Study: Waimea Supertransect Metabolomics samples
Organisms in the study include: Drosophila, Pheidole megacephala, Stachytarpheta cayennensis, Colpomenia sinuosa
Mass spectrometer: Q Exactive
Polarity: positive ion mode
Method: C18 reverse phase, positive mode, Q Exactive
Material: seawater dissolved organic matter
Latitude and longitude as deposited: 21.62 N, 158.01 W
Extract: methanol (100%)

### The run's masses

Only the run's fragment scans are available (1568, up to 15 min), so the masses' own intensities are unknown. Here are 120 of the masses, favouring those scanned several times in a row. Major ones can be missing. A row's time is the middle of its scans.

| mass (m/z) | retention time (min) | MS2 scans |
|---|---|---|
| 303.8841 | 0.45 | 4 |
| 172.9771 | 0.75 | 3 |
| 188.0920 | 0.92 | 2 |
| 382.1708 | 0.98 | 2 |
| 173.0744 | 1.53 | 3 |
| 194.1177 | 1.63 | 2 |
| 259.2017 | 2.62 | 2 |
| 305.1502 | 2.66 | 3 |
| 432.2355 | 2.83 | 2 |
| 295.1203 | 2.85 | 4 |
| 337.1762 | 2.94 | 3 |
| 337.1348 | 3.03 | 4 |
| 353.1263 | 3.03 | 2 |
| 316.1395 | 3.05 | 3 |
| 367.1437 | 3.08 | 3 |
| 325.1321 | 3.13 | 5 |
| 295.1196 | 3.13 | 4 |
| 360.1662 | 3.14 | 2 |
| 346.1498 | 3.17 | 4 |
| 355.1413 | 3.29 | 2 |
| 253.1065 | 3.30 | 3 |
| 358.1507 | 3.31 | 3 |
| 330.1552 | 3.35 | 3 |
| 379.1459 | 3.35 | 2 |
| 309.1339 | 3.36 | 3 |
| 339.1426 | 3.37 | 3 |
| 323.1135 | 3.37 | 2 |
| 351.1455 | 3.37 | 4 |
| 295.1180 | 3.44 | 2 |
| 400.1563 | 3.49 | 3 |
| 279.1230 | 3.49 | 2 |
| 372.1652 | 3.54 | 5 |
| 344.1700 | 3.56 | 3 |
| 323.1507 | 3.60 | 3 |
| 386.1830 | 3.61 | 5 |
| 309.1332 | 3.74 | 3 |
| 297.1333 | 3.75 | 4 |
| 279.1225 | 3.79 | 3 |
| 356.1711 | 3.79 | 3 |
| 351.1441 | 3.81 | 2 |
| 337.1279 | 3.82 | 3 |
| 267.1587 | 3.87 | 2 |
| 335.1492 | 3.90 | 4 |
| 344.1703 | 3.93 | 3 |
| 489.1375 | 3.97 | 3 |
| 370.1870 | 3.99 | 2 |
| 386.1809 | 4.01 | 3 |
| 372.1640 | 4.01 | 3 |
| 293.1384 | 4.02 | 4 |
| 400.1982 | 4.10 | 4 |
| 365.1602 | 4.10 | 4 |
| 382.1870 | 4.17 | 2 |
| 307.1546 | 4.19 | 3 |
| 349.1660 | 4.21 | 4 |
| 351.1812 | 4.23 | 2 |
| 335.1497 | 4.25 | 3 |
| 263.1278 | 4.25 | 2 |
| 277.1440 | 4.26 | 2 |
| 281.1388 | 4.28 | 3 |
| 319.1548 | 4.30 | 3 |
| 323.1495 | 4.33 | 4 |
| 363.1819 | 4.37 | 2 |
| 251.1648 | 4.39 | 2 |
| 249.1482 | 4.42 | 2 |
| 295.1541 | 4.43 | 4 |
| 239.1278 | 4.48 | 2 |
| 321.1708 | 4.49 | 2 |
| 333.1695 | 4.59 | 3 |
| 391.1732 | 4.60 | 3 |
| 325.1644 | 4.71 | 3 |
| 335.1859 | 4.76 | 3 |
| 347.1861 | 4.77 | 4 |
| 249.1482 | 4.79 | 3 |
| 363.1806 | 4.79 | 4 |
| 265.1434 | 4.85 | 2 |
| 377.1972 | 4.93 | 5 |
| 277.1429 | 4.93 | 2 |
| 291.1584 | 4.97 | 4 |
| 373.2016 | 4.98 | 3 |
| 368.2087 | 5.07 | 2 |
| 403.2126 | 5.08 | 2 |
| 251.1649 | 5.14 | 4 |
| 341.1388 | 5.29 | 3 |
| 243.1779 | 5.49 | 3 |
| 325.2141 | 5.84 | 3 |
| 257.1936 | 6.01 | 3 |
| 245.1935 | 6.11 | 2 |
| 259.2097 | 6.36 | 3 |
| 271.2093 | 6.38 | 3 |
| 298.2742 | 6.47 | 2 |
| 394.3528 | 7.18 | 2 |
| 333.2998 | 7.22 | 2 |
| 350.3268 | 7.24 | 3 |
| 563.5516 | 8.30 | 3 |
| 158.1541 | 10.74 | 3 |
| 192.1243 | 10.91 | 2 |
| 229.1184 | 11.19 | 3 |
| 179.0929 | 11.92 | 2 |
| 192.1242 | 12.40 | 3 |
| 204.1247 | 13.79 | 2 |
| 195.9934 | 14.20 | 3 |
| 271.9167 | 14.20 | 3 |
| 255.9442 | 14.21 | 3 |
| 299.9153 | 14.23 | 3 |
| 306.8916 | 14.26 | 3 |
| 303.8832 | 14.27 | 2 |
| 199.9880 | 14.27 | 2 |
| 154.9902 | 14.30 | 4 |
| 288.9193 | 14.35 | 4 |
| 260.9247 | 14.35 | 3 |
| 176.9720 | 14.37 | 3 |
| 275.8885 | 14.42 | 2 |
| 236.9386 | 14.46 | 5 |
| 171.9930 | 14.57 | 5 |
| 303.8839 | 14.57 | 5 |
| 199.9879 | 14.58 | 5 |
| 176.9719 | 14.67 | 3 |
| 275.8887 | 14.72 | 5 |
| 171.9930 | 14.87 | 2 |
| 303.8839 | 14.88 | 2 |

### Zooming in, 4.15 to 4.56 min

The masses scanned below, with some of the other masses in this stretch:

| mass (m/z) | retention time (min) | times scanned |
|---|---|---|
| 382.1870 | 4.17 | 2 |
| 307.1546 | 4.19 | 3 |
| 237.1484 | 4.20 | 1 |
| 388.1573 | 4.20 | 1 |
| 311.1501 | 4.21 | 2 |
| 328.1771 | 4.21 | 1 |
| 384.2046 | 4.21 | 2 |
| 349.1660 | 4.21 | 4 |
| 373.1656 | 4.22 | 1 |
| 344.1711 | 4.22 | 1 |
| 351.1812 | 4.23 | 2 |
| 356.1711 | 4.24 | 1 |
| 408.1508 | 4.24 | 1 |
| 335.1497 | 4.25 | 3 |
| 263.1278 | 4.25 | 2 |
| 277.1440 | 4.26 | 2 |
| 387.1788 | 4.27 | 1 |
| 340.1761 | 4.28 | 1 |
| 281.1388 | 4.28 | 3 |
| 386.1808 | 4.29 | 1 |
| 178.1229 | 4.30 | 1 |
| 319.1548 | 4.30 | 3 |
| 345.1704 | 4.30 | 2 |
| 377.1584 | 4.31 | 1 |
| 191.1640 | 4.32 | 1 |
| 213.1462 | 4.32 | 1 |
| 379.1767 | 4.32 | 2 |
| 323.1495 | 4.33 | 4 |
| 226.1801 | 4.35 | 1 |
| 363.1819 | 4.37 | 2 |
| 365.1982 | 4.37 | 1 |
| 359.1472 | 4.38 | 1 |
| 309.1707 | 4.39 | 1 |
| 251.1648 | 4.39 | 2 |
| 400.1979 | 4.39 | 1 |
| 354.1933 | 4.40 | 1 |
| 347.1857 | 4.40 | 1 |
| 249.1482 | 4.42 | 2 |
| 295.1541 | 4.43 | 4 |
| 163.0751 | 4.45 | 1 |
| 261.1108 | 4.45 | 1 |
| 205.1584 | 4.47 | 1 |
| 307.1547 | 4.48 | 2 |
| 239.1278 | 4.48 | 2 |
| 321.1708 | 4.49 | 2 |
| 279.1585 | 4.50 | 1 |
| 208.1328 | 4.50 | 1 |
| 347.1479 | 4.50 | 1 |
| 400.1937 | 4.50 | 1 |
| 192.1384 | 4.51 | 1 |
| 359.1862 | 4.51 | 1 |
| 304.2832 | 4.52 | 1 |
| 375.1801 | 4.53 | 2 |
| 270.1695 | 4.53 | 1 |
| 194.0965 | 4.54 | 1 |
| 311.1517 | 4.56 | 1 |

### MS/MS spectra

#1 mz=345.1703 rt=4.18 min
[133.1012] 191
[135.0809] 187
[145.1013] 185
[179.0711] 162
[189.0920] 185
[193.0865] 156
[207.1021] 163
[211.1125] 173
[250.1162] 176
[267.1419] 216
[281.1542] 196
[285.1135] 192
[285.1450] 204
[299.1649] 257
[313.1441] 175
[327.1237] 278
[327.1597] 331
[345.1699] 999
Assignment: Composition C20H25O5+; not identified further.
Fragment ions:
- 345.1699 = C20H25O5+ (precursor)
- 327.1597 = C20H23O4+ (loss of H2O)
- 313.1441 = C19H21O4+ (loss of CH4O)
- 299.1649 = C19H23O3+ (loss of CH2O2)
- 285.1135 = C17H17O4+ (loss of C3H8O)
- 281.1542 = C19H21O2+ (loss of CH2O2 + H2O)
- 211.1125 = C15H15O+
- 207.1021 = C12H15O3+
- 193.0865 = C11H13O3+
- 189.0920 = C12H13O2+
- 179.0711 = C10H11O3+
- 145.1013 = C11H13+
- 135.0809 = C9H11O+
- 133.1012 = C10H13+

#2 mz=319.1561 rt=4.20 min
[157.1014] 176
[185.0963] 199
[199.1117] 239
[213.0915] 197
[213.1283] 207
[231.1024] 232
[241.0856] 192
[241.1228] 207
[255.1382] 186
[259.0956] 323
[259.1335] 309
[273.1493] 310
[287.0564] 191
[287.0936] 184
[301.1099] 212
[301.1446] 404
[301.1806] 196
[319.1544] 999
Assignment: Composition C18H23O5+; not identified further.
Fragment ions:
- 319.1544 = C18H23O5+ (precursor)
- 301.1446 = C18H21O4+ (loss of H2O)
- 273.1493 = C17H21O3+ (loss of CH2O2)
- 259.1335 = C16H19O3+ (loss of C2H4O2)
- 255.1382 = C17H19O2+ (loss of CH2O2 + H2O)
- 241.1228 = C16H17O2+ (loss of C2H6O3)
- 241.0856 = C15H13O3+
- 231.1024 = C14H15O3+ (loss of C4H8O2)
- 213.1283 = C15H17O+
- 213.0915 = C14H13O2+
- 199.1117 = C14H15O+
- 185.0963 = C13H13O+
- 157.1014 = C12H13+

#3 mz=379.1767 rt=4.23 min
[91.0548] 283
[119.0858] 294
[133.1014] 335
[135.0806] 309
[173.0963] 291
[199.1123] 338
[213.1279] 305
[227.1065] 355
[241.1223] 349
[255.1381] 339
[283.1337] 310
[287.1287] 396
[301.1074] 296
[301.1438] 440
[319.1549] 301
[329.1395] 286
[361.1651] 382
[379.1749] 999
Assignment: Ion C20H27O7+, likely [M+H]+ of C20H26O7; structure open.
Fragment ions:
- 379.1749 = C20H27O7+ (precursor)
- 361.1651 = C20H25O6+ (loss of H2O)
- 329.1395 = C19H21O5+
- 319.1549 = C18H23O5+ (loss of C2H4O2)
- 301.1438 = C18H21O4+ (loss of C2H6O3)
- 301.1074 = C17H17O5+
- 287.1287 = C17H19O4+ (loss of C3H8O3)
- 283.1337 = C18H19O3+
- 255.1381 = C17H19O2+
- 241.1223 = C16H17O2+
- 227.1065 = C15H15O2+
- 213.1279 = C15H17O+
- 199.1123 = C14H15O+
- 173.0963 = C12H13O+
- 135.0806 = C9H11O+
- 133.1014 = C10H13+
- 119.0858 = C9H11+
- 91.0548 = C7H7+

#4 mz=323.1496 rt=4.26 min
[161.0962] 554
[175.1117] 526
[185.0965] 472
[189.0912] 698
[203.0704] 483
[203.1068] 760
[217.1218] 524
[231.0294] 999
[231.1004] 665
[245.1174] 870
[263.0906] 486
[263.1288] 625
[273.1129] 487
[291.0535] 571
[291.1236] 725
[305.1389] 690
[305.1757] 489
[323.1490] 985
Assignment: Ion C17H23O6+, likely [M+H]+ of C17H22O6; structure open.
Fragment ions:
- 323.1490 = C17H23O6+ (precursor)
- 305.1389 = C17H21O5+ (loss of H2O)
- 291.1236 = C16H19O5+ (loss of CH4O)
- 273.1129 = C16H17O4+
- 263.1288 = C15H19O4+ (loss of C2H4O2)
- 245.1174 = C15H17O3+ (loss of C2H6O3)
- 217.1218 = C14H17O2+
- 203.1068 = C13H15O2+
- 203.0704 = C12H11O3+
- 189.0912 = C12H13O2+
- 185.0965 = C13H13O+
- 175.1117 = C12H15O+
- 161.0962 = C11H13O+

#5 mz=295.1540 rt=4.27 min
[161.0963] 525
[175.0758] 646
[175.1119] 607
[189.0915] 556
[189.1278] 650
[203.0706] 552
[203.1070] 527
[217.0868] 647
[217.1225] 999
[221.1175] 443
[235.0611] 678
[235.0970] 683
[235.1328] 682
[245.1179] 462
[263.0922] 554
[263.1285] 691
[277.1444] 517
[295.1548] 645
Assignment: Ion C16H23O5+, likely [M+H]+ of C16H22O5; structure open.
Fragment ions:
- 295.1548 = C16H23O5+ (precursor)
- 277.1444 = C16H21O4+ (loss of H2O)
- 263.1285 = C15H19O4+ (loss of CH4O)
- 245.1179 = C15H17O3+
- 235.1328 = C14H19O3+ (loss of C2H4O2)
- 235.0970 = C13H15O4+ (loss of C3H8O)
- 221.1175 = C13H17O3+ (loss of C3H6O2)
- 217.1225 = C14H17O2+ (loss of C2H6O3)
- 217.0868 = C13H13O3+
- 203.1070 = C13H15O2+ (loss of C3H8O3)
- 189.1278 = C13H17O+
- 189.0915 = C12H13O2+
- 175.1119 = C12H15O+
- 175.0758 = C11H11O2+
- 161.0963 = C11H13O+

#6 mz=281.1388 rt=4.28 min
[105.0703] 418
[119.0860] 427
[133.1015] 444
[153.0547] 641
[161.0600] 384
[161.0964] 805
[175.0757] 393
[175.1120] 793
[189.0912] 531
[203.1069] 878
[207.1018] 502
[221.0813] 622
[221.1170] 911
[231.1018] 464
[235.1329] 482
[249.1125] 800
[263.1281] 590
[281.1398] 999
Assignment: Composition C15H21O5+; not identified further.
Fragment ions:
- 281.1398 = C15H21O5+ (precursor)
- 263.1281 = C15H19O4+ (loss of H2O)
- 249.1125 = C14H17O4+ (loss of CH4O)
- 235.1329 = C14H19O3+ (loss of CH2O2)
- 231.1018 = C14H15O3+
- 221.1170 = C13H17O3+ (loss of C2H4O2)
- 221.0813 = C12H13O4+ (loss of C3H8O)
- 207.1018 = C12H15O3+ (loss of C3H6O2)
- 203.1069 = C13H15O2+ (loss of C2H6O3)
- 189.0912 = C12H13O2+ (loss of C3H8O3)
- 175.1120 = C12H15O+
- 175.0757 = C11H11O2+
- 161.0964 = C11H13O+
- 161.0600 = C10H9O2+
- 153.0547 = C8H9O3+
- 133.1015 = C10H13+
- 119.0860 = C9H11+
- 105.0703 = C8H9+

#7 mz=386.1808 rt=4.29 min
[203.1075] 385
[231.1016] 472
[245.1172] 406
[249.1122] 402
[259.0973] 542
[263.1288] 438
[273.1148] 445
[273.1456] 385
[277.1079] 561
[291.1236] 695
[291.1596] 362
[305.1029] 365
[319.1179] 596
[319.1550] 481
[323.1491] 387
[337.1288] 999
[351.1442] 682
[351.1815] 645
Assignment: Ion C18H28NO8+, likely [M+NH4]+ of C18H24O8; structure open.
Fragment ions:
- 351.1442 = C18H23O7+ (loss of H2O + NH3)
- 337.1288 = C17H21O7+
- 323.1491 = C17H23O6+ (loss of CH5NO2)
- 319.1179 = C17H19O6+
- 305.1029 = C16H17O6+
- 291.1596 = C17H23O4+ (loss of CH5NO4)
- 291.1236 = C16H19O5+
- 277.1079 = C15H17O5+
- 263.1288 = C15H19O4+
- 259.0973 = C15H15O4+
- 249.1122 = C14H17O4+
- 245.1172 = C15H17O3+
- 203.1075 = C13H15O2+

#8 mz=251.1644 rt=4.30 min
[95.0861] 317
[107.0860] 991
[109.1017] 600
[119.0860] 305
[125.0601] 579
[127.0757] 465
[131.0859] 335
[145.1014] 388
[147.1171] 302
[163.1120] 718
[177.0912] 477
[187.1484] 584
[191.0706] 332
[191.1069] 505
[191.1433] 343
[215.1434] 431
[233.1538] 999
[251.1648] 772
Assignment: Composition C15H23O3+; not identified further.
Fragment ions:
- 251.1648 = C15H23O3+ (precursor)
- 233.1538 = C15H21O2+ (loss of H2O)
- 215.1434 = C15H19O+ (loss of 2 H2O)
- 191.1433 = C13H19O+ (loss of C2H4O2)
- 191.1069 = C12H15O2+ (loss of C3H8O)
- 187.1484 = C14H19+ (loss of CH2O2 + H2O)
- 177.0912 = C11H13O2+ (loss of C4H10O)
- 163.1120 = C11H15O+ (loss of C4H8O2)
- 147.1171 = C11H15+
- 145.1014 = C11H13+
- 131.0859 = C10H11+
- 127.0757 = C7H11O2+
- 125.0601 = C7H9O2+
- 119.0860 = C9H11+
- 109.1017 = C8H13+
- 107.0860 = C8H11+
- 95.0861 = C7H11+

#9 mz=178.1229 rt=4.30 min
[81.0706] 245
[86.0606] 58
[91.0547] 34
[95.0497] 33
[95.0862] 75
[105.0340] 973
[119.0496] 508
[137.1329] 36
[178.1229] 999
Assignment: Composition C11H16NO+; not identified further. Class: Benzene and substituted derivatives.
Fragment ions:
- 178.1229 = C11H16NO+ (precursor)
- 119.0496 = C8H7O+ (loss of C3H9N)
- 105.0340 = C7H5O+ (loss of C4H11N)
- 95.0862 = C7H11+ (loss of C4H5NO)
- 86.0606 = C4H8NO+ (loss of C7H8)
- 81.0706 = C6H9+ (loss of C5H7NO)

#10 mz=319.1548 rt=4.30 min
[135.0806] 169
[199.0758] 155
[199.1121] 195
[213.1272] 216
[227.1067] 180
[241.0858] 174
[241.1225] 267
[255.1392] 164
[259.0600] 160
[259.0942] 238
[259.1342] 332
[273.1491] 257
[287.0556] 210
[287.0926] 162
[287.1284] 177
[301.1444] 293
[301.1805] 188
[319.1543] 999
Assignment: Composition C18H23O5+; not identified further.
Fragment ions:
- 319.1543 = C18H23O5+ (precursor)
- 301.1444 = C18H21O4+ (loss of H2O)
- 287.1284 = C17H19O4+ (loss of CH4O)
- 273.1491 = C17H21O3+ (loss of CH2O2)
- 259.1342 = C16H19O3+ (loss of C2H4O2)
- 255.1392 = C17H19O2+ (loss of CH2O2 + H2O)
- 241.1225 = C16H17O2+ (loss of C2H6O3)
- 241.0858 = C15H13O3+
- 227.1067 = C15H15O2+ (loss of C3H8O3)
- 213.1272 = C15H17O+
- 199.1121 = C14H15O+
- 199.0758 = C13H11O2+
- 135.0806 = C9H11O+

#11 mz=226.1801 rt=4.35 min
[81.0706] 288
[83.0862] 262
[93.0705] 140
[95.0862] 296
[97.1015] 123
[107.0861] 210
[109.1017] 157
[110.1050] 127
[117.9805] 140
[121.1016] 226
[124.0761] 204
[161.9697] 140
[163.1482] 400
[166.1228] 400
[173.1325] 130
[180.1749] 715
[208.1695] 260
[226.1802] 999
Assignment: Composition C13H24NO2+; not identified further.
Fragment ions:
- 226.1802 = C13H24NO2+ (precursor)
- 208.1695 = C13H22NO+ (loss of H2O)
- 180.1749 = C12H22N+ (loss of CH2O2)
- 173.1325 = C13H17+ (loss of 2 H2O + NH3)
- 166.1228 = C10H16NO+ (loss of C3H8O)
- 163.1482 = C12H19+ (loss of CH5NO2)
- 124.0761 = C7H10NO+
- 121.1016 = C9H13+
- 109.1017 = C8H13+
- 107.0861 = C8H11+
- 97.1015 = C7H13+
- 95.0862 = C7H11+
- 93.0705 = C7H9+
- 83.0862 = C6H11+
- 81.0706 = C6H9+
Chance of each structure:
- 13-amino-13-oxotridecanoic acid, NC(=O)CCCCCCCCCCCC(=O)O as [M+H-H2O]+ (in silico) (0.09)
- azacyclotetradecane-2,14-dione, O=C1CCCCCCCCCCCC(=O)N1 as [M+H]+ (0.03)
- 12-(methylamino)-12-oxododecanoic acid, CNC(=O)CCCCCCCCCCC(=O)O as [M+H-H2O]+ (0.03)
- none of these (0.85)

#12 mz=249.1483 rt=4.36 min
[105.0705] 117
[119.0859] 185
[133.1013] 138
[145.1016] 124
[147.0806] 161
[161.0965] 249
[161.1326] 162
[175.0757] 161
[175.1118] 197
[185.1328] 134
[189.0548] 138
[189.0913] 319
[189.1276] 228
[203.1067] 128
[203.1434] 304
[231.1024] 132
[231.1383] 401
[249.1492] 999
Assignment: Composition C15H21O3+; not identified further.
Fragment ions:
- 249.1492 = C15H21O3+ (precursor)
- 231.1383 = C15H19O2+ (loss of H2O)
- 203.1434 = C14H19O+ (loss of CH2O2)
- 203.1067 = C13H15O2+ (loss of C2H6O)
- 189.1276 = C13H17O+ (loss of C2H4O2)
- 189.0913 = C12H13O2+ (loss of C3H8O)
- 185.1328 = C14H17+ (loss of CH2O2 + H2O)
- 175.1118 = C12H15O+ (loss of C3H6O2)
- 175.0757 = C11H11O2+ (loss of C4H10O)
- 161.1326 = C12H17+ (loss of C3H4O3)
- 161.0965 = C11H13O+ (loss of C4H8O2)
- 147.0806 = C10H11O+
- 145.1016 = C11H13+
- 133.1013 = C10H13+
- 119.0859 = C9H11+
- 105.0705 = C8H9+

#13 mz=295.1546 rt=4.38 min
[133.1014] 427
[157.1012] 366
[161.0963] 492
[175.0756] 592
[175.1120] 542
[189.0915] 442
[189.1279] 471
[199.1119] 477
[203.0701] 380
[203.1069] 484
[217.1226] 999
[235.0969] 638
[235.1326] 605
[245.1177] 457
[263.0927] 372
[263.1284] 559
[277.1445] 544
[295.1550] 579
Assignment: Composition C16H23O5+; not identified further.
Fragment ions:
- 295.1550 = C16H23O5+ (precursor)
- 277.1445 = C16H21O4+ (loss of H2O)
- 263.1284 = C15H19O4+ (loss of CH4O)
- 245.1177 = C15H17O3+
- 235.1326 = C14H19O3+ (loss of C2H4O2)
- 235.0969 = C13H15O4+ (loss of C3H8O)
- 217.1226 = C14H17O2+ (loss of C2H6O3)
- 203.1069 = C13H15O2+ (loss of C3H8O3)
- 199.1119 = C14H15O+
- 189.1279 = C13H17O+
- 189.0915 = C12H13O2+
- 175.1120 = C12H15O+
- 175.0756 = C11H11O2+
- 161.0963 = C11H13O+
- 157.1012 = C12H13+
- 133.1014 = C10H13+

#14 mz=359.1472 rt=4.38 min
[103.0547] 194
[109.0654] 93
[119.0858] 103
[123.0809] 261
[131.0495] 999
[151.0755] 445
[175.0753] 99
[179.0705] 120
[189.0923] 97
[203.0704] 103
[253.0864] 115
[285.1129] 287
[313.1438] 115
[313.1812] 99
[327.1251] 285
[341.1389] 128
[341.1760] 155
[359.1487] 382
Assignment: Composition C20H23O6+; not identified further.
Fragment ions:
- 359.1487 = C20H23O6+ (precursor)
- 341.1389 = C20H21O5+ (loss of H2O)
- 327.1251 = C19H19O5+ (loss of CH4O)
- 313.1438 = C19H21O4+ (loss of CH2O2)
- 285.1129 = C17H17O4+ (loss of C3H6O2)
- 253.0864 = C16H13O3+
- 203.0704 = C12H11O3+
- 189.0923 = C12H13O2+
- 179.0705 = C10H11O3+
- 175.0753 = C11H11O2+
- 151.0755 = C9H11O2+
- 131.0495 = C9H7O+
- 123.0809 = C8H11O+
- 119.0858 = C9H11+
- 109.0654 = C7H9O+
- 103.0547 = C8H7+

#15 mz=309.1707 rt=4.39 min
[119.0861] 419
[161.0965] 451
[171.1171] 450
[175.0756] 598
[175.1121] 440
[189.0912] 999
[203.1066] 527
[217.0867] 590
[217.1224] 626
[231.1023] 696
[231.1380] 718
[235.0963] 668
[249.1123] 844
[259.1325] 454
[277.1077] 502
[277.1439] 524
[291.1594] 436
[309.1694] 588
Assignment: Composition C17H25O5+; not identified further.
Fragment ions:
- 309.1694 = C17H25O5+ (precursor)
- 291.1594 = C17H23O4+ (loss of H2O)
- 277.1439 = C16H21O4+ (loss of CH4O)
- 259.1325 = C16H19O3+
- 249.1123 = C14H17O4+ (loss of C3H8O)
- 235.0963 = C13H15O4+ (loss of C4H10O)
- 231.1380 = C15H19O2+ (loss of C2H6O3)
- 231.1023 = C14H15O3+
- 217.1224 = C14H17O2+ (loss of C3H8O3)
- 203.1066 = C13H15O2+
- 189.0912 = C12H13O2+
- 175.1121 = C12H15O+
- 175.0756 = C11H11O2+
- 171.1171 = C13H15+
- 161.0965 = C11H13O+
- 119.0861 = C9H11+

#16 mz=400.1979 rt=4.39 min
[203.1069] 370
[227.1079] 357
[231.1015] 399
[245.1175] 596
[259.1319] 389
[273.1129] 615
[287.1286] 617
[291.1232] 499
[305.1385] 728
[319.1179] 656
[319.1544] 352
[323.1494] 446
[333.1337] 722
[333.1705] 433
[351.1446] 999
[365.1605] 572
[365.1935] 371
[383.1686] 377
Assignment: Ion C19H30NO8+, likely [M+NH4]+ of C19H26O8; structure open.
Fragment ions:
- 365.1605 = C19H25O7+ (loss of H2O + NH3)
- 351.1446 = C18H23O7+
- 333.1337 = C18H21O6+
- 323.1494 = C17H23O6+ (loss of C2H7NO2)
- 319.1544 = C18H23O5+
- 319.1179 = C17H19O6+
- 305.1385 = C17H21O5+
- 291.1232 = C16H19O5+
- 287.1286 = C17H19O4+
- 273.1129 = C16H17O4+
- 203.1069 = C13H15O2+

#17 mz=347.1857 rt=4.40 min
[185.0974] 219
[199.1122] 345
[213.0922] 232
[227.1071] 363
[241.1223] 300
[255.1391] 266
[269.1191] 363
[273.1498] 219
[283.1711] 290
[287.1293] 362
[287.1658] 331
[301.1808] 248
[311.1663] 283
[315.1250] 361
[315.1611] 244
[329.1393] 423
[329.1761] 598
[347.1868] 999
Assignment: Composition C20H27O5+; not identified further.
Fragment ions:
- 347.1868 = C20H27O5+ (precursor)
- 329.1761 = C20H25O4+ (loss of H2O)
- 315.1611 = C19H23O4+ (loss of CH4O)
- 311.1663 = C20H23O3+ (loss of 2 H2O)
- 301.1808 = C19H25O3+ (loss of CH2O2)
- 287.1658 = C18H23O3+ (loss of C2H4O2)
- 287.1293 = C17H19O4+ (loss of C3H8O)
- 283.1711 = C19H23O2+ (loss of CH2O2 + H2O)
- 273.1498 = C17H21O3+ (loss of C3H6O2)
- 269.1191 = C17H17O3+
- 255.1391 = C17H19O2+ (loss of C3H8O3)
- 241.1223 = C16H17O2+
- 227.1071 = C15H15O2+
- 213.0922 = C14H13O2+
- 199.1122 = C14H15O+
- 185.0974 = C13H13O+

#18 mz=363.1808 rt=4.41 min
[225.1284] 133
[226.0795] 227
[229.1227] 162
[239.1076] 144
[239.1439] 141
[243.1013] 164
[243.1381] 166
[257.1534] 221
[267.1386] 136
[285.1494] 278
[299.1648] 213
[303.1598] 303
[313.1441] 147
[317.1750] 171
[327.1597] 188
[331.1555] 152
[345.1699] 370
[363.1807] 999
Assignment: Ion C20H27O6+, likely [M+H]+ of C20H26O6; structure open.
Fragment ions:
- 363.1807 = C20H27O6+ (precursor)
- 345.1699 = C20H25O5+ (loss of H2O)
- 331.1555 = C19H23O5+ (loss of CH4O)
- 327.1597 = C20H23O4+ (loss of 2 H2O)
- 317.1750 = C19H25O4+ (loss of CH2O2)
- 313.1441 = C19H21O4+
- 303.1598 = C18H23O4+ (loss of C2H4O2)
- 299.1648 = C19H23O3+ (loss of CH2O2 + H2O)
- 285.1494 = C18H21O3+ (loss of C2H6O3)
- 267.1386 = C18H19O2+
- 257.1534 = C17H21O2+
- 243.1381 = C16H19O2+
- 243.1013 = C15H15O3+
- 239.1439 = C17H19O+
- 229.1227 = C15H17O2+
- 225.1284 = C16H17O+

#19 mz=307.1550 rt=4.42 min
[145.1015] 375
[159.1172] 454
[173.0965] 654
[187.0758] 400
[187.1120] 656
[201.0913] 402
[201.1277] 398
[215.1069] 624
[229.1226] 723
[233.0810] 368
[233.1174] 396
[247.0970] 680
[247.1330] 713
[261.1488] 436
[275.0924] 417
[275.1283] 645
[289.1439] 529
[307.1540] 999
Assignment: Composition C17H23O5+; not identified further.
Fragment ions:
- 307.1540 = C17H23O5+ (precursor)
- 289.1439 = C17H21O4+ (loss of H2O)
- 275.1283 = C16H19O4+ (loss of CH4O)
- 261.1488 = C16H21O3+ (loss of CH2O2)
- 247.1330 = C15H19O3+ (loss of C2H4O2)
- 247.0970 = C14H15O4+ (loss of C3H8O)
- 233.1174 = C14H17O3+ (loss of C3H6O2)
- 233.0810 = C13H13O4+ (loss of C4H10O)
- 229.1226 = C15H17O2+ (loss of C2H6O3)
- 215.1069 = C14H15O2+ (loss of C3H8O3)
- 201.1277 = C14H17O+
- 201.0913 = C13H13O2+
- 187.1120 = C13H15O+
- 187.0758 = C12H11O2+
- 173.0965 = C12H13O+
- 159.1172 = C12H15+
- 145.1015 = C11H13+

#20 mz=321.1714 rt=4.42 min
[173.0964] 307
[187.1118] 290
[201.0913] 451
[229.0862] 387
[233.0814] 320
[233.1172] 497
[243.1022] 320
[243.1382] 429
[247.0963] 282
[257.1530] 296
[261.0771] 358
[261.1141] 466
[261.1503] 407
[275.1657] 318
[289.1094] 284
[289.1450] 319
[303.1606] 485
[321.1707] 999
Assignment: Composition C18H25O5+; not identified further.
Fragment ions:
- 321.1707 = C18H25O5+ (precursor)
- 303.1606 = C18H23O4+ (loss of H2O)
- 289.1450 = C17H21O4+ (loss of CH4O)
- 275.1657 = C17H23O3+ (loss of CH2O2)
- 261.1503 = C16H21O3+ (loss of C2H4O2)
- 261.1141 = C15H17O4+ (loss of C3H8O)
- 257.1530 = C17H21O2+ (loss of CH2O2 + H2O)
- 247.0963 = C14H15O4+ (loss of C4H10O)
- 243.1382 = C16H19O2+ (loss of C2H6O3)
- 243.1022 = C15H15O3+
- 233.1172 = C14H17O3+ (loss of C4H8O2)
- 233.0814 = C13H13O4+ (loss of C5H12O)
- 201.0913 = C13H13O2+
- 187.1118 = C13H15O+
- 173.0964 = C12H13O+

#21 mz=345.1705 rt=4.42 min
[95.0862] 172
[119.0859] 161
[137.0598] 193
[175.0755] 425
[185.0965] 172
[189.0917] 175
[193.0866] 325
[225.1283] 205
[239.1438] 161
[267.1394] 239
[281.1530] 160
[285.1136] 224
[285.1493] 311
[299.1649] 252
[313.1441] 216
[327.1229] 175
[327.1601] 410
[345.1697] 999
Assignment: Elutes with scan 18, and together they fit one molecule, C20H26O6, as [M+H]+ there and [M+H-H2O]+ here. That would make the ion C20H25O5+.
Fragment ions:
- 345.1697 = C20H25O5+ (precursor)
- 327.1601 = C20H23O4+ (loss of H2O)
- 313.1441 = C19H21O4+ (loss of CH4O)
- 299.1649 = C19H23O3+ (loss of CH2O2)
- 285.1493 = C18H21O3+ (loss of C2H4O2)
- 285.1136 = C17H17O4+ (loss of C3H8O)
- 267.1394 = C18H19O2+ (loss of C2H6O3)
- 239.1438 = C17H19O+
- 225.1283 = C16H17O+
- 193.0866 = C11H13O3+
- 189.0917 = C12H13O2+
- 185.0965 = C13H13O+
- 175.0755 = C11H11O2+
- 137.0598 = C8H9O2+
- 119.0859 = C9H11+
- 95.0862 = C7H11+

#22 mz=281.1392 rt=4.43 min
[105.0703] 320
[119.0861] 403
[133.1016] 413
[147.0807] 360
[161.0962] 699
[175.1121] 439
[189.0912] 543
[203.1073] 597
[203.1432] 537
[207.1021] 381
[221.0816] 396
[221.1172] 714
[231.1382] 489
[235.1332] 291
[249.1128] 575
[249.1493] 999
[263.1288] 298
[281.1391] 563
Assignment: Composition C15H21O5+; not identified further.
Fragment ions:
- 281.1391 = C15H21O5+ (precursor)
- 263.1288 = C15H19O4+ (loss of H2O)
- 249.1128 = C14H17O4+ (loss of CH4O)
- 235.1332 = C14H19O3+ (loss of CH2O2)
- 221.1172 = C13H17O3+ (loss of C2H4O2)
- 221.0816 = C12H13O4+ (loss of C3H8O)
- 207.1021 = C12H15O3+ (loss of C3H6O2)
- 203.1432 = C14H19O+ (loss of CH2O4)
- 203.1073 = C13H15O2+ (loss of C2H6O3)
- 189.0912 = C12H13O2+ (loss of C3H8O3)
- 175.1121 = C12H15O+
- 161.0962 = C11H13O+
- 147.0807 = C10H11O+
- 133.1016 = C10H13+
- 119.0861 = C9H11+
- 105.0703 = C8H9+

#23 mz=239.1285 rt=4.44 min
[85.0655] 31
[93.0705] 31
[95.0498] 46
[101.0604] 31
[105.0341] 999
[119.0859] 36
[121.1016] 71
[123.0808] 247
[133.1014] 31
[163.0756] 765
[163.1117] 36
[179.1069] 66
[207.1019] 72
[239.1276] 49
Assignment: Ion C13H19O4+, likely [M+H]+ of C13H18O4; structure open. Class: Benzene and substituted derivatives.
Fragment ions:
- 239.1276 = C13H19O4+ (precursor)
- 207.1019 = C12H15O3+ (loss of CH4O)
- 179.1069 = C11H15O2+ (loss of C2H4O2)
- 163.0756 = C10H11O2+ (loss of C3H8O2)
- 123.0808 = C8H11O+
- 121.1016 = C9H13+
- 105.0341 = C7H5O+
- 95.0498 = C6H7O+

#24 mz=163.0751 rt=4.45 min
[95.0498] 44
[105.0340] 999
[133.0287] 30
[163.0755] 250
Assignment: Composition C10H11O2+; not identified further. Possibly formed in the source.
Fragment ions:
- 163.0755 = C10H11O2+ (precursor)
- 105.0340 = C7H5O+ (loss of C3H6O)
- 95.0498 = C6H7O+ (loss of C4H4O)

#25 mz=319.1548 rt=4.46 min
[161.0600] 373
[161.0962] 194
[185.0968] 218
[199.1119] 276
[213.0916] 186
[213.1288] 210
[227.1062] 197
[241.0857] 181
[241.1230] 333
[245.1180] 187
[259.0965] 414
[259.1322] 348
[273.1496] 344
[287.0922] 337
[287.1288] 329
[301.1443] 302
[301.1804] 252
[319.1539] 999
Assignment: Composition C18H23O5+; not identified further.
Fragment ions:
- 319.1539 = C18H23O5+ (precursor)
- 301.1443 = C18H21O4+ (loss of H2O)
- 287.1288 = C17H19O4+ (loss of CH4O)
- 273.1496 = C17H21O3+ (loss of CH2O2)
- 259.0965 = C15H15O4+ (loss of C3H8O)
- 245.1180 = C15H17O3+ (loss of C3H6O2)
- 241.1230 = C16H17O2+ (loss of C2H6O3)
- 241.0857 = C15H13O3+
- 227.1062 = C15H15O2+ (loss of C3H8O3)
- 213.1288 = C15H17O+
- 213.0916 = C14H13O2+
- 199.1119 = C14H15O+
- 185.0968 = C13H13O+
- 161.0962 = C11H13O+
- 161.0600 = C10H9O2+

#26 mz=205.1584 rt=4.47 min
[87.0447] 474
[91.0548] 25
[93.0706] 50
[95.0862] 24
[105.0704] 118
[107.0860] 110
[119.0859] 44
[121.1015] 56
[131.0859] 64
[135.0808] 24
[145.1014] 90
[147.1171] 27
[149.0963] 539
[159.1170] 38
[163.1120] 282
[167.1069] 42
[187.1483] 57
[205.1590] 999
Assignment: Composition C14H21O+; not identified further.
Fragment ions:
- 205.1590 = C14H21O+ (precursor)
- 187.1483 = C14H19+ (loss of H2O)
- 163.1120 = C11H15O+ (loss of C3H6)
- 159.1170 = C12H15+ (loss of C2H6O)
- 149.0963 = C10H13O+ (loss of C4H8)
- 147.1171 = C11H15+ (loss of C3H6O)
- 145.1014 = C11H13+ (loss of C3H8O)
- 135.0808 = C9H11O+ (loss of C5H10)
- 131.0859 = C10H11+ (loss of C4H10O)
- 121.1015 = C9H13+ (loss of C5H8O)
- 119.0859 = C9H11+ (loss of C5H10O)
- 107.0860 = C8H11+ (loss of C6H10O)
- 105.0704 = C8H9+
- 95.0862 = C7H11+
- 93.0706 = C7H9+
- 91.0548 = C7H7+

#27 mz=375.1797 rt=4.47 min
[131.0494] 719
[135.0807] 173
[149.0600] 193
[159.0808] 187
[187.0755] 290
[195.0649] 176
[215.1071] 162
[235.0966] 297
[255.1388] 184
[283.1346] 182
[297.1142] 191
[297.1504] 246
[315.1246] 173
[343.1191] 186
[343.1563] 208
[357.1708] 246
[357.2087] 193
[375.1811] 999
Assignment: Composition C21H27O6+; not identified further. Class: Prenol lipids.
Fragment ions:
- 375.1811 = C21H27O6+ (precursor)
- 357.1708 = C21H25O5+ (loss of H2O)
- 343.1563 = C20H23O5+ (loss of CH4O)
- 315.1246 = C18H19O5+ (loss of C3H8O)
- 297.1504 = C19H21O3+ (loss of C2H6O3)
- 297.1142 = C18H17O4+
- 283.1346 = C18H19O3+ (loss of C3H8O3)
- 255.1388 = C17H19O2+
- 235.0966 = C13H15O4+
- 215.1071 = C14H15O2+
- 195.0649 = C10H11O4+
- 187.0755 = C12H11O2+
- 159.0808 = C11H11O+
- 149.0600 = C9H9O2+
- 135.0807 = C9H11O+
- 131.0494 = C9H7O+

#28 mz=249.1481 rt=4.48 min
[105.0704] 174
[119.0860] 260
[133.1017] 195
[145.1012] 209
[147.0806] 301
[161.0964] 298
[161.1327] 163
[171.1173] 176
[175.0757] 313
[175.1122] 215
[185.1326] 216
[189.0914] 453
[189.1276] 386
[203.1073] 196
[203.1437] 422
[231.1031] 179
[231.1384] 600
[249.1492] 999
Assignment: Composition C15H21O3+; not identified further. Class: Prenol lipids.
Fragment ions:
- 249.1492 = C15H21O3+ (precursor)
- 231.1384 = C15H19O2+ (loss of H2O)
- 203.1437 = C14H19O+ (loss of CH2O2)
- 203.1073 = C13H15O2+ (loss of C2H6O)
- 189.1276 = C13H17O+ (loss of C2H4O2)
- 189.0914 = C12H13O2+ (loss of C3H8O)
- 185.1326 = C14H17+ (loss of CH2O2 + H2O)
- 175.1122 = C12H15O+ (loss of C3H6O2)
- 175.0757 = C11H11O2+ (loss of C4H10O)
- 171.1173 = C13H15+ (loss of C2H6O3)
- 161.1327 = C12H17+ (loss of C3H4O3)
- 161.0964 = C11H13O+ (loss of C4H8O2)
- 147.0806 = C10H11O+
- 145.1012 = C11H13+
- 133.1017 = C10H13+
- 119.0860 = C9H11+
- 105.0704 = C8H9+

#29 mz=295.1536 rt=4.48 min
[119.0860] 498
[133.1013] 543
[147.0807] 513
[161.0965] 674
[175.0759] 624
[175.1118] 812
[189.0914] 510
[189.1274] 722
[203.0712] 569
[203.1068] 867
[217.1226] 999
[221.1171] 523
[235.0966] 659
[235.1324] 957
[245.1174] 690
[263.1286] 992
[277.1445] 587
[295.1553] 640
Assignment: Composition C16H23O5+; not identified further.
Fragment ions:
- 295.1553 = C16H23O5+ (precursor)
- 277.1445 = C16H21O4+ (loss of H2O)
- 263.1286 = C15H19O4+ (loss of CH4O)
- 245.1174 = C15H17O3+
- 235.1324 = C14H19O3+ (loss of C2H4O2)
- 235.0966 = C13H15O4+ (loss of C3H8O)
- 221.1171 = C13H17O3+ (loss of C3H6O2)
- 217.1226 = C14H17O2+ (loss of C2H6O3)
- 203.1068 = C13H15O2+ (loss of C3H8O3)
- 189.1274 = C13H17O+
- 189.0914 = C12H13O2+
- 175.1118 = C12H15O+
- 175.0759 = C11H11O2+
- 161.0965 = C11H13O+
- 147.0807 = C10H11O+
- 133.1013 = C10H13+
- 119.0860 = C9H11+

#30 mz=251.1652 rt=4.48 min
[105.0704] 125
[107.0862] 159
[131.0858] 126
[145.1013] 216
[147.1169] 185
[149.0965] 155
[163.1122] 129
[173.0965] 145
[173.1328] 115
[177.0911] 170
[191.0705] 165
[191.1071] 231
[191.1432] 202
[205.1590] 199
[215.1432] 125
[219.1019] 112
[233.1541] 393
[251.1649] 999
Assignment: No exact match. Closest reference: artemisinin, CC1CCC2C(C)C(=O)OC3OC4(C)CCC1C32OO4 ([M+H-H2O]+ 265.1434), shifted by -13.9793 (+H2 -O). Ion formula C15H23O3+. The scaffold is a hypothesis.
Fragment ions:
- 251.1649 = C15H23O3+ (precursor)
- 233.1541 = C15H21O2+ (loss of H2O)
- 215.1432 = C15H19O+ (loss of 2 H2O)
- 205.1590 = C14H21O+ (loss of CH2O2)
- 191.1432 = C13H19O+ (loss of C2H4O2)
- 191.1071 = C12H15O2+ (loss of C3H8O)
- 177.0911 = C11H13O2+ (loss of C4H10O)
- 173.1328 = C13H17+ (loss of C2H6O3)
- 173.0965 = C12H13O+
- 163.1122 = C11H15O+ (loss of C4H8O2)
- 149.0965 = C10H13O+
- 147.1169 = C11H15+
- 145.1013 = C11H13+
- 131.0858 = C10H11+
- 107.0862 = C8H11+
- 105.0704 = C8H9+

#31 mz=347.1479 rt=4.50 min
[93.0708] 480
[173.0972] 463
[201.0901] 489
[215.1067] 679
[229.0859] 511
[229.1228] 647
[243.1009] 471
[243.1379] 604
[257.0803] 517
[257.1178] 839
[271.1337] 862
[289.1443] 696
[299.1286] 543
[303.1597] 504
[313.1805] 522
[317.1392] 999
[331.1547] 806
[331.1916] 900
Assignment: Tentative composition C19H23O6+. This scan alone may not settle the call.
Fragment ions:
- 317.1392 = C18H21O5+ (loss of CH2O)
- 303.1597 = C18H23O4+ (loss of CO2)
- 299.1286 = C18H19O4+ (loss of CH4O2)
- 289.1443 = C17H21O4+ (loss of C2H2O2)
- 271.1337 = C17H19O3+ (loss of C2H4O3)
- 257.1178 = C16H17O3+ (loss of C3H6O3)
- 257.0803 = C15H13O4+ (loss of C4H10O2)
- 243.1379 = C16H19O2+
- 229.1228 = C15H17O2+
- 229.0859 = C14H13O3+
- 215.1067 = C14H15O2+
- 173.0972 = C12H13O+
- 93.0708 = C7H9+

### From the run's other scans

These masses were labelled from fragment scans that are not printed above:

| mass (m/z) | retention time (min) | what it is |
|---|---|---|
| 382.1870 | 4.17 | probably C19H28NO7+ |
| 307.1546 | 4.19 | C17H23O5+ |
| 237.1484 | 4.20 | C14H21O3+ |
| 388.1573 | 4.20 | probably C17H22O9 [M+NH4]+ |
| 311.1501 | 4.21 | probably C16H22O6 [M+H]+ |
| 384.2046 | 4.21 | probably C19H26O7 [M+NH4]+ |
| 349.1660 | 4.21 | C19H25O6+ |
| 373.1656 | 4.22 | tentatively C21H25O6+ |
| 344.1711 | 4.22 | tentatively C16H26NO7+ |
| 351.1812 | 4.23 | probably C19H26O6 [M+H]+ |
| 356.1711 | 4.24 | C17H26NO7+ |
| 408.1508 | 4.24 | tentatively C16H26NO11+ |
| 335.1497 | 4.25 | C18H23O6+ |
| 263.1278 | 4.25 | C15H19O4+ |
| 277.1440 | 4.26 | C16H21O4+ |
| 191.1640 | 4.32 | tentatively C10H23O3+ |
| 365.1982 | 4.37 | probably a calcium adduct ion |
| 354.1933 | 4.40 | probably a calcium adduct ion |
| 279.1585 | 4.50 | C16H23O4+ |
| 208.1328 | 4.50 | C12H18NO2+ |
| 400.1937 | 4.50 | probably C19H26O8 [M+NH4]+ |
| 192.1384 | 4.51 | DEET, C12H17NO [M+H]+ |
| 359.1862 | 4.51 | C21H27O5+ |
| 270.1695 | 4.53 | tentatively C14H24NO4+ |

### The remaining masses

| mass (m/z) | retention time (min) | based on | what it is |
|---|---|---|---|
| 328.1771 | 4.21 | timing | probably [M+NH4]+ of the molecule that gives 311.1501 (C16H22O6) |
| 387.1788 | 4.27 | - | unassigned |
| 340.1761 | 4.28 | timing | probably [M+NH4]+ of the molecule that gives 323.1495 (C17H22O6) |
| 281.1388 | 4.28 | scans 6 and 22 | C15H21O5+ |
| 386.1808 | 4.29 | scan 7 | probably C18H24O8 [M+NH4]+ |
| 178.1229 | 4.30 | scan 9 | C11H16NO+ |
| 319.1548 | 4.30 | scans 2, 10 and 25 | C18H23O5+ |
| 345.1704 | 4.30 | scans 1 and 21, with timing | probably [M+H-H2O]+ of the molecule that gives 363.1819 (C20H26O6) |
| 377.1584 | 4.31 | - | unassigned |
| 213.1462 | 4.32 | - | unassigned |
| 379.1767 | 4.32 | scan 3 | probably C20H26O7 [M+H]+ |
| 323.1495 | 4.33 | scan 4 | probably C17H22O6 [M+H]+ |
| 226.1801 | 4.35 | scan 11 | C13H24NO2+ |
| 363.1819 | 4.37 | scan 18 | probably C20H26O6 [M+H]+ |
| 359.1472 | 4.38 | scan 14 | C20H23O6+ |
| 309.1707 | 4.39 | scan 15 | C17H25O5+ |
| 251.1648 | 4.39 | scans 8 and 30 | C15H23O3+ |
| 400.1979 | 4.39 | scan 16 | probably C19H26O8 [M+NH4]+ |
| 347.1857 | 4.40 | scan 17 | C20H27O5+ |
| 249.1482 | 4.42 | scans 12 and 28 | C15H21O3+ |
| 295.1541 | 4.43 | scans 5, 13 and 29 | probably C16H22O5 [M+H]+ |
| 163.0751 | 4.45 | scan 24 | C10H11O2+ |
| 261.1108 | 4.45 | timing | probably [M+Na]+ of the molecule that gives 239.1278 (C13H18O4) |
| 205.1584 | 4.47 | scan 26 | C14H21O+ |
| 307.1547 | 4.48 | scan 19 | C17H23O5+ |
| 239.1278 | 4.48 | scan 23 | probably C13H18O4 [M+H]+ |
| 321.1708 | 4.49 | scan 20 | C18H25O5+ |
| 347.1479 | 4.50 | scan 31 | tentatively C19H23O6+ |
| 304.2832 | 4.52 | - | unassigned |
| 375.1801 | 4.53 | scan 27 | C21H27O6+ |
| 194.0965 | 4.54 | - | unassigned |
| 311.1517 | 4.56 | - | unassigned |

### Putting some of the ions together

- At 4.21 min, 2 masses probably come from one molecule, C16H22O6: 311.1501 [M+H]+ and 328.1771 [M+NH4]+.
- At 4.33 min, 2 masses probably come from one molecule, C17H22O6: 323.1495 [M+H]+ and 340.1761 [M+NH4]+.
- At 4.37 min, 2 masses probably come from one molecule, C20H26O6: 363.1819 [M+H]+ and 345.1704 [M+H-H2O]+.
- At 4.48 min, 2 masses probably come from one molecule, C13H18O4: 239.1278 [M+H]+ and 261.1108 [M+Na]+.